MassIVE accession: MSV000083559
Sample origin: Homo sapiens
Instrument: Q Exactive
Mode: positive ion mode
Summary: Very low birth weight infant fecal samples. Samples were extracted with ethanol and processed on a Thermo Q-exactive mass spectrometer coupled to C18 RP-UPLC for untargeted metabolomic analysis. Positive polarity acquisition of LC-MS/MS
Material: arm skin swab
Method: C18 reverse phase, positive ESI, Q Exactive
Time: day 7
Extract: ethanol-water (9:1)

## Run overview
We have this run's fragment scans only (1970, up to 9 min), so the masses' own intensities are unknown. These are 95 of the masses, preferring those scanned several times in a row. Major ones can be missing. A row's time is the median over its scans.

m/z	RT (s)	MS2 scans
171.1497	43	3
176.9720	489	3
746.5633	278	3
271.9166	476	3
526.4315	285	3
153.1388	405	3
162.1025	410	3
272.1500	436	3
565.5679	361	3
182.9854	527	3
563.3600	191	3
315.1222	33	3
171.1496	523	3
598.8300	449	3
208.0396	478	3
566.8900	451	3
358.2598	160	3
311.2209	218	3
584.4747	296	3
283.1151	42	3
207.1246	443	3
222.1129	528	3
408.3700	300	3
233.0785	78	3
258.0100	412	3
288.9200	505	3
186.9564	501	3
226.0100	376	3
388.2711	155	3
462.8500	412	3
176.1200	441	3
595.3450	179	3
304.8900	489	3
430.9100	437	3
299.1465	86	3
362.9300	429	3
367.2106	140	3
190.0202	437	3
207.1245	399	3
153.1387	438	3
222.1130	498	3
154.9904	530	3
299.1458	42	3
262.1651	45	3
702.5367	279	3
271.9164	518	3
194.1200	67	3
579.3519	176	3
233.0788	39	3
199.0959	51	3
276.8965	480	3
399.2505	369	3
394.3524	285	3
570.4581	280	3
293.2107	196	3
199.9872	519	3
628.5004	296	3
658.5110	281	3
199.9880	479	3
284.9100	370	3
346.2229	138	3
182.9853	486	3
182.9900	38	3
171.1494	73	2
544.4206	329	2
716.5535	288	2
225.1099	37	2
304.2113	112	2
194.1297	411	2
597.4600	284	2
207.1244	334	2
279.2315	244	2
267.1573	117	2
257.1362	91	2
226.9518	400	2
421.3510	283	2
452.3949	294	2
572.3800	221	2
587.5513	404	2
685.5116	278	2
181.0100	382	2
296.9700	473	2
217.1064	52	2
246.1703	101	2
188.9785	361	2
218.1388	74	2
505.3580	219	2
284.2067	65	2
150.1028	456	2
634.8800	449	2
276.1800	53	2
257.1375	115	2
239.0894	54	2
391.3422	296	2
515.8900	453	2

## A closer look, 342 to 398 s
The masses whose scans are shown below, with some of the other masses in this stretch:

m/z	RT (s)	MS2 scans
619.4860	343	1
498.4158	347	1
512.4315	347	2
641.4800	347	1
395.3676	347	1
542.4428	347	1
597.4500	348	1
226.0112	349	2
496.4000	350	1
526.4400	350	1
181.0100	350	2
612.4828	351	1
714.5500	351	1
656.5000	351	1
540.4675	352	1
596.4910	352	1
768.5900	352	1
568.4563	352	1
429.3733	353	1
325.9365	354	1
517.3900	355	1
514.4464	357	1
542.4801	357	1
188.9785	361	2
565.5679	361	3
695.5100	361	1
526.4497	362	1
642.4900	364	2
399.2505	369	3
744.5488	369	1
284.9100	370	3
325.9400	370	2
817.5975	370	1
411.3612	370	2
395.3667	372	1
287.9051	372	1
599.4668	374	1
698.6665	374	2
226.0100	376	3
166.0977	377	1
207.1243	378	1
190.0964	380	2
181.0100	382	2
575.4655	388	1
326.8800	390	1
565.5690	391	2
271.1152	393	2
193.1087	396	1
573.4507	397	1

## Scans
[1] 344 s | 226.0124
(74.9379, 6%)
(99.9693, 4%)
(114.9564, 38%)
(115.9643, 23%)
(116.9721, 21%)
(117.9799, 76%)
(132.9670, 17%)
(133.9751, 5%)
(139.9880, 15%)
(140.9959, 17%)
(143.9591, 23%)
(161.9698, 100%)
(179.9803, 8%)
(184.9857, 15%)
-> Likely inorganic or metal-containing ion. (p = 0.80)

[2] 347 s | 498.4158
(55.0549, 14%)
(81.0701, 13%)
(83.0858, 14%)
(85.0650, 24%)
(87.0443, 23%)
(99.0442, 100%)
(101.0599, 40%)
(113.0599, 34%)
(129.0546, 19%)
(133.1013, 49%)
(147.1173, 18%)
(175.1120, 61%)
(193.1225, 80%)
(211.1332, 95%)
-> Tentative formulas, best first: C29H56NO5+, score 0.74. Under C29H56NO5+: peaks explained: 211.1332 C12H19O3+, 193.1225 C12H17O2+, 175.1120 C12H15O+, 147.1173 C11H15+, 133.1013 C10H13+, 129.0546 C6H9O3+, 113.0599 C6H9O2+, 101.0599 C5H9O2+, 99.0442 C5H7O2+, 87.0443 C4H7O2+, 85.0650 C5H9O+, 83.0858 C6H11+, 81.0701 C6H9+, 55.0549 C4H7+. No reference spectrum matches.

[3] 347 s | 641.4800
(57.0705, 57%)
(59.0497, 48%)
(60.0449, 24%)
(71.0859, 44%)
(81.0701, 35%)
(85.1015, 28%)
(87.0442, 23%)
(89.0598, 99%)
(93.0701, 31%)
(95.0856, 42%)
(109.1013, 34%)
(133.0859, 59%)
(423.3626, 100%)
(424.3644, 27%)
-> Small ions: 109.1013 C8H13+, 95.0856 C7H11+, 93.0701 C7H9+, 89.0598 C4H9O2+, 87.0442 C4H7O2+, 85.1015 C6H13+, 81.0701 C6H9+, 71.0859 C5H11+, 60.0449 C2H6NO+, 59.0497 C3H7O+, 57.0705 C4H9+. Often a marker: 89.0598 (polyethylene glycol unit); isomers are possible. No confident formula. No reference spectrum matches.

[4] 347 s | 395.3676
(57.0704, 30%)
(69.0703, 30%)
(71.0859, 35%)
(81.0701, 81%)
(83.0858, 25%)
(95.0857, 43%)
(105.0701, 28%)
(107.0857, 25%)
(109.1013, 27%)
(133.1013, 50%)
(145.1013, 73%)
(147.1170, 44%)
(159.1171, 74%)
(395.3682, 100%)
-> Ion C29H47+, likely [M+H-2H2O]+ of C29H50O2; structure open. (p = 0.86). Class: Steroids and steroid derivatives.
Annotated peaks: 395.3682 C29H47+ (precursor); 159.1171 C12H15+; 147.1170 C11H15+; 145.1013 C11H13+; 133.1013 C10H13+; 109.1013 C8H13+; 107.0857 C8H11+; 105.0701 C8H9+; 95.0857 C7H11+; 83.0858 C6H11+; 81.0701 C6H9+; 71.0859 C5H11+; 69.0703 C5H9+; 57.0704 C4H9+

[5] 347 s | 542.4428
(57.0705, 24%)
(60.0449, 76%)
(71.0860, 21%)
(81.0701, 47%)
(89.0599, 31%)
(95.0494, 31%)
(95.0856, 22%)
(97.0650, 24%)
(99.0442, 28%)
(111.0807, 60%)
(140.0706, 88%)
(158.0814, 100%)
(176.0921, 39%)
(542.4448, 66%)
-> Ion formula probably C31H60NO6+. A better scan would help confirm this. (p = 0.81).
Annotated peaks: 542.4448 C31H60NO6+ (precursor); 176.0921 C7H14NO4+; 158.0814 C7H12NO3+; 111.0807 C7H11O+; 99.0442 C5H7O2+; 97.0650 C6H9O+; 95.0856 C7H11+; 95.0494 C6H7O+; 81.0701 C6H9+; 71.0860 C5H11+; 57.0705 C4H9+

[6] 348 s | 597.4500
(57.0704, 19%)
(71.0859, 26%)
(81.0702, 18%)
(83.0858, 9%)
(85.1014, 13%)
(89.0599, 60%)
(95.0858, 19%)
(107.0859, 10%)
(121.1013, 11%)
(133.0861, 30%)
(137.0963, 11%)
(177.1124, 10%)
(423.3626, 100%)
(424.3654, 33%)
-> Small ions: 121.1013 C9H13+, 107.0859 C8H11+, 95.0858 C7H11+, 89.0599 C4H9O2+, 85.1014 C6H13+, 83.0858 C6H11+, 81.0702 C6H9+, 71.0859 C5H11+, 57.0704 C4H9+. Often a marker: 89.0599 (polyethylene glycol unit); isomers are possible. Tentative formulas, best first: C33H61N2O7+, score 0.10. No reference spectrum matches.

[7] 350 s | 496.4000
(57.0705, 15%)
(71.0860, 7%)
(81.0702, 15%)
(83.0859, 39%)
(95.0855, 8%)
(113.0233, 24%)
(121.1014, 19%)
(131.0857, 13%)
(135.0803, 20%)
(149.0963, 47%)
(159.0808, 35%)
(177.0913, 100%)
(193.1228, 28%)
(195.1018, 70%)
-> Ion C29H54NO5+, likely [M+NH4]+ of C29H50O5; structure open. (p = 0.96).
Annotated peaks: 195.1018 C11H15O3+; 193.1228 C12H17O2+; 177.0913 C11H13O2+; 159.0808 C11H11O+; 149.0963 C10H13O+; 135.0803 C9H11O+; 131.0857 C10H11+; 121.1014 C9H13+; 113.0233 C5H5O3+; 95.0855 C7H11+; 83.0859 C6H11+; 81.0702 C6H9+; 71.0860 C5H11+; 57.0705 C4H9+

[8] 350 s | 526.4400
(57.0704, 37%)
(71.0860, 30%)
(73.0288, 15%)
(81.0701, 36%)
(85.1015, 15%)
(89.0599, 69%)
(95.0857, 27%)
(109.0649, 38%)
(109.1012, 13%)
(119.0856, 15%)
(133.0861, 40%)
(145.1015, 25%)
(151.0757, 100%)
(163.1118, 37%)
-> Small ions: 145.1015 C11H13+, 119.0856 C9H11+, 109.1012 C8H13+, 95.0857 C7H11+, 89.0599 C4H9O2+, 85.1015 C6H13+, 81.0701 C6H9+, 73.0288 C3H5O2+, 71.0860 C5H11+, 57.0704 C4H9+. Often a marker: 89.0599 (polyethylene glycol unit); isomers are possible. No confident formula. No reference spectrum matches.

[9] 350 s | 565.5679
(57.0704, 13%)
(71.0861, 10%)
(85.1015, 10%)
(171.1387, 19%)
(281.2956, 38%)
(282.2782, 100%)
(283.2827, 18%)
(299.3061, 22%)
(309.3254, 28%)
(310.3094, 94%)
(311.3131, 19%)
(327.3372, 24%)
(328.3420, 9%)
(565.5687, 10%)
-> Likely N-[2-(hexadecanoylamino)ethyl]octadecanamide, CCCCCCCCCCCCCCCCCC(=O)NCCNC(=O)CCCCCCCCCCCCCCC or a close isomer (C36H72N2O2, [M+H]+). (p = 0.72).
Annotated peaks: 565.5687 C36H73N2O2+ (precursor); 327.3372 C20H43N2O+; 310.3094 C20H40NO+; 309.3254 C20H41N2+; 299.3061 C18H39N2O+; 282.2782 C18H36NO+; 281.2956 C18H37N2+; 171.1387 C10H19O2+; 85.1015 C6H13+; 71.0861 C5H11+; 57.0704 C4H9+

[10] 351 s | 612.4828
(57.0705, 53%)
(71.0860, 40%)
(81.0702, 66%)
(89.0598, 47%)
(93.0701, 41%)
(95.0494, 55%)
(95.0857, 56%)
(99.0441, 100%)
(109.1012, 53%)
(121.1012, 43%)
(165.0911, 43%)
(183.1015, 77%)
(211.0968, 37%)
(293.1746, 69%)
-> Ion C35H66NO7+, likely [M+NH4]+ of C35H62O7; structure open. (p = 0.91). Class: Fatty Acyls.
Annotated peaks: 293.1746 C17H25O4+; 211.0968 C11H15O4+; 183.1015 C10H15O3+; 165.0911 C10H13O2+; 121.1012 C9H13+; 109.1012 C8H13+; 99.0441 C5H7O2+; 95.0857 C7H11+; 95.0494 C6H7O+; 93.0701 C7H9+; 81.0702 C6H9+; 71.0860 C5H11+; 57.0705 C4H9+

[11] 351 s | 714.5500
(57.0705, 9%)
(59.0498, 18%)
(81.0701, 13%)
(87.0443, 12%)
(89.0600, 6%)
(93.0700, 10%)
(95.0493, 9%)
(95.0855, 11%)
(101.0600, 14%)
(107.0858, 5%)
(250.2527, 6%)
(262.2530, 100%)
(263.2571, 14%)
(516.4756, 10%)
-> Tentatively the lipid HexCer 34:2;O3 (C40H75NO9, [M+H]+). (p = 0.62).
Annotated peaks: 262.2530 C18H32N+; 250.2527 C17H32N+; 107.0858 C8H11+; 101.0600 C5H9O2+; 95.0855 C7H11+; 95.0493 C6H7O+; 93.0700 C7H9+; 87.0443 C4H7O2+; 81.0701 C6H9+; 59.0498 C3H7O+; 57.0705 C4H9+

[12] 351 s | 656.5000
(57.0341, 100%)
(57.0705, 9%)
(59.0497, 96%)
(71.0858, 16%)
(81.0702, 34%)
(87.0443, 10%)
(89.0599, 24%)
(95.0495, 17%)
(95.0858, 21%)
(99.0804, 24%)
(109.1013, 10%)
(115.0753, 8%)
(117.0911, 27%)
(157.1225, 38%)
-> Ion C33H70NO11+, likely [M+NH4]+ of C33H66O11; structure open. A better scan would help confirm this. (p = 0.77).
Chance of each structure for C33H66O11 [M+NH4]+: C=CCOCC(C)OCC(C)OCC(C)OCC(C)OCC(C)OCC(C)OCC(C)OCC(C)OCC(C)OCC(C)O (in silico): 8%; C=CCOC(C)COC(C)COC(C)COC(C)COC(C)COC(C)COC(C)COC(C)COC(C)COC(C)CO (in silico): 6%; none of these: 86%
Annotated peaks: 157.1225 C9H17O2+; 117.0911 C6H13O2+; 115.0753 C6H11O2+; 109.1013 C8H13+; 99.0804 C6H11O+; 95.0858 C7H11+; 95.0495 C6H7O+; 89.0599 C4H9O2+; 87.0443 C4H7O2+; 81.0702 C6H9+; 71.0858 C5H11+; 59.0497 C3H7O+; 57.0705 C4H9+; 57.0341 C3H5O+

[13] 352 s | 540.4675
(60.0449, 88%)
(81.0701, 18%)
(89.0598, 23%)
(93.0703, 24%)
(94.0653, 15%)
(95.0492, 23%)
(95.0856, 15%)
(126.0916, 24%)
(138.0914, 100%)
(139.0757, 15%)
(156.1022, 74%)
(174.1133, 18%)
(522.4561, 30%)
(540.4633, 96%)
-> Mass differences fit H2O to 522.4561. Small ions: 95.0856 C7H11+, 94.0653 C6H8N+, 93.0703 C7H9+, 89.0598 C4H9O2+, 81.0701 C6H9+, 60.0449 C2H6NO+. Often a marker: 89.0598 (polyethylene glycol unit); isomers are possible. No confident formula. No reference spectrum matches.

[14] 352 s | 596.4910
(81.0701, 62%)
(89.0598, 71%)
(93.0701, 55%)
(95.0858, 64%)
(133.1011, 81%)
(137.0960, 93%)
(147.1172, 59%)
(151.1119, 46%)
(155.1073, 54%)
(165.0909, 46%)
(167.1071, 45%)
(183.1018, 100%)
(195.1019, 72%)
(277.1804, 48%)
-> Ion C35H66NO6+, likely [M+NH4]+ of C35H62O6; structure open. A better scan would help confirm this. (p = 0.77).
Annotated peaks: 277.1804 C17H25O3+; 195.1019 C11H15O3+; 183.1018 C10H15O3+; 167.1071 C10H15O2+; 165.0909 C10H13O2+; 155.1073 C9H15O2+; 151.1119 C10H15O+; 147.1172 C11H15+; 137.0960 C9H13O+; 133.1011 C10H13+; 95.0858 C7H11+; 93.0701 C7H9+; 81.0701 C6H9+

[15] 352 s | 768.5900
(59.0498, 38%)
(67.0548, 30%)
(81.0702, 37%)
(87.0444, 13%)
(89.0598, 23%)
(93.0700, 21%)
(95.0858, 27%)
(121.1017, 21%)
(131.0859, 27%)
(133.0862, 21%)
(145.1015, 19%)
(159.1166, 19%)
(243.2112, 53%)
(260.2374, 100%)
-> Ion formula probably C44H83NO7P+. A better scan would help confirm this. (p = 0.63).
Annotated peaks: 260.2374 C18H30N+; 243.2112 C18H27+; 159.1166 C12H15+; 145.1015 C11H13+; 131.0859 C10H11+; 121.1017 C9H13+; 95.0858 C7H11+; 93.0700 C7H9+; 87.0444 C4H7O2+; 81.0702 C6H9+; 67.0548 C5H7+; 59.0498 C3H7O+

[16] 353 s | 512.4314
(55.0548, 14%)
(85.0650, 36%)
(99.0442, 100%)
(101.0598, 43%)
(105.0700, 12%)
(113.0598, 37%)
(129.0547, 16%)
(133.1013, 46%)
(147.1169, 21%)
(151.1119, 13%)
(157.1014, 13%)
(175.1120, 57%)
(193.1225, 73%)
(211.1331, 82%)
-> Ion C30H58NO5+, likely [M+NH4]+ of C30H54O5; structure open. (p = 0.78).
Annotated peaks: 211.1331 C12H19O3+; 193.1225 C12H17O2+; 175.1120 C12H15O+; 157.1014 C12H13+; 151.1119 C10H15O+; 147.1169 C11H15+; 133.1013 C10H13+; 129.0547 C6H9O3+; 113.0598 C6H9O2+; 105.0700 C8H9+; 101.0598 C5H9O2+; 99.0442 C5H7O2+; 85.0650 C5H9O+; 55.0548 C4H7+

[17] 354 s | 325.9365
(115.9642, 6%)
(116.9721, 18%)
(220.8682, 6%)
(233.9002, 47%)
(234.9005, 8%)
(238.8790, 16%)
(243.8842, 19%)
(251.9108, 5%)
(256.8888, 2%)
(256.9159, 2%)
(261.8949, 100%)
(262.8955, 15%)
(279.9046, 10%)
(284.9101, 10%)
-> Likely inorganic or metal-containing ion. (p = 0.80)

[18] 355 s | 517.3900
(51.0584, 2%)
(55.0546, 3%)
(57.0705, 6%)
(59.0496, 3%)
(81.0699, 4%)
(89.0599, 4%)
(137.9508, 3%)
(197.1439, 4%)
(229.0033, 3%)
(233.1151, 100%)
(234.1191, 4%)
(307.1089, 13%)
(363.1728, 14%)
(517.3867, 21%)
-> Ion formula probably C30H54NaO5+. Another ion of the same compound would help confirm this. (p = 0.65).
Annotated peaks: 517.3867 C30H54NaO5+ (precursor); 233.1151 C12H18NaO3+; 81.0699 C6H9+; 57.0705 C4H9+

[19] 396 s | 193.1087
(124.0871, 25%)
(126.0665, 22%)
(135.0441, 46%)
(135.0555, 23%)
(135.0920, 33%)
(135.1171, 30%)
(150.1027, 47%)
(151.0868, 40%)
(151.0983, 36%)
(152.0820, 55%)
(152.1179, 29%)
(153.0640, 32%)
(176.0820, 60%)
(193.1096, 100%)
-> Ion formula probably C9H13N4O+. Another ion of the same compound would help confirm this. (p = 0.53).
Annotated peaks: 193.1096 C9H13N4O+ (precursor); 176.0820 C9H10N3O+ loss of NH3; 152.0820 C7H10N3O+ loss of C2H3N; 151.0983 C7H11N4+ loss of C2H2O; 151.0868 C8H11N2O+ loss of CH2N2; 150.1027 C8H12N3+ loss of HNCO; 135.0920 C8H11N2+ loss of CH2N2O; 135.0555 C7H7N2O+ loss of C2H6N2; 126.0665 C5H8N3O+ loss of C4H5N; 124.0871 C6H10N3+ loss of C3H3NO

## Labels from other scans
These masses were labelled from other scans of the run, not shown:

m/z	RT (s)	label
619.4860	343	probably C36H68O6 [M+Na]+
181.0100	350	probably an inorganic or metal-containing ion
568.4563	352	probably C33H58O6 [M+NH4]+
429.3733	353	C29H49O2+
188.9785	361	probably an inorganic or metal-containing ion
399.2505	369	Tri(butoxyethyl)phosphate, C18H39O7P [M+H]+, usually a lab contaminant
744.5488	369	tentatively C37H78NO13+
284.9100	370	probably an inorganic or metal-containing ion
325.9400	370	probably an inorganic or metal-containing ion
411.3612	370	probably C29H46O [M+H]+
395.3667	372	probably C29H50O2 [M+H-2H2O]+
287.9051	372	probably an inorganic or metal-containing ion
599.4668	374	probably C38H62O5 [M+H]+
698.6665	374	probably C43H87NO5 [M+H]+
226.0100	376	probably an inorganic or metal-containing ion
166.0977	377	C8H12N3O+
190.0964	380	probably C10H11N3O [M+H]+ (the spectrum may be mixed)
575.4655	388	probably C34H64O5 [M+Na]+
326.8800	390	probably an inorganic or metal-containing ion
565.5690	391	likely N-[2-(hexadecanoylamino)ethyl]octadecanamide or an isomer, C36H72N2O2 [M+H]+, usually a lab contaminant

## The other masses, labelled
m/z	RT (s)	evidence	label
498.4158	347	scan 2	unlabelled
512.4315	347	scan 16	probably C30H54O5 [M+NH4]+
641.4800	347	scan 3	unlabelled
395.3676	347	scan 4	probably C29H50O2 [M+H-2H2O]+
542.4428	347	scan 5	tentatively C31H60NO6+
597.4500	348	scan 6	unlabelled
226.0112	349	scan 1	probably an inorganic or metal-containing ion
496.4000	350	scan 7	probably C29H50O5 [M+NH4]+
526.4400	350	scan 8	unlabelled
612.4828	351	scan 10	probably C35H62O7 [M+NH4]+
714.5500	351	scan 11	tentatively HexCer 34:2;O3, C40H75NO9 [M+H]+
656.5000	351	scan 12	probably C33H66O11 [M+NH4]+
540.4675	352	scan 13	unlabelled
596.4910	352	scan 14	probably C35H62O6 [M+NH4]+
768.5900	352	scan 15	tentatively C44H83NO7P+
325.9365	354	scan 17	probably an inorganic or metal-containing ion
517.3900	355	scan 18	tentatively C30H54NaO5+
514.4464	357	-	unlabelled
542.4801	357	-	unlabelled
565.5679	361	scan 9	likely N-[2-(hexadecanoylamino)ethyl]octadecanamide or an isomer, C36H72N2O2 [M+H]+, usually a lab contaminant
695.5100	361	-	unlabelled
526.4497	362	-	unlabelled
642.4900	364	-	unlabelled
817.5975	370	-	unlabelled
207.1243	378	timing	probably [M+NH4]+ of the molecule that gives 190.0964 (C10H11N3O)
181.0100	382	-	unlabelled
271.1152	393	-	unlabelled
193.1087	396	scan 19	tentatively C9H13N4O+
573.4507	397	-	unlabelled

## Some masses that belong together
- At 380 s, 2 masses probably come from one molecule, C10H11N3O: 190.0964 [M+H]+ and 207.1243 [M+NH4]+.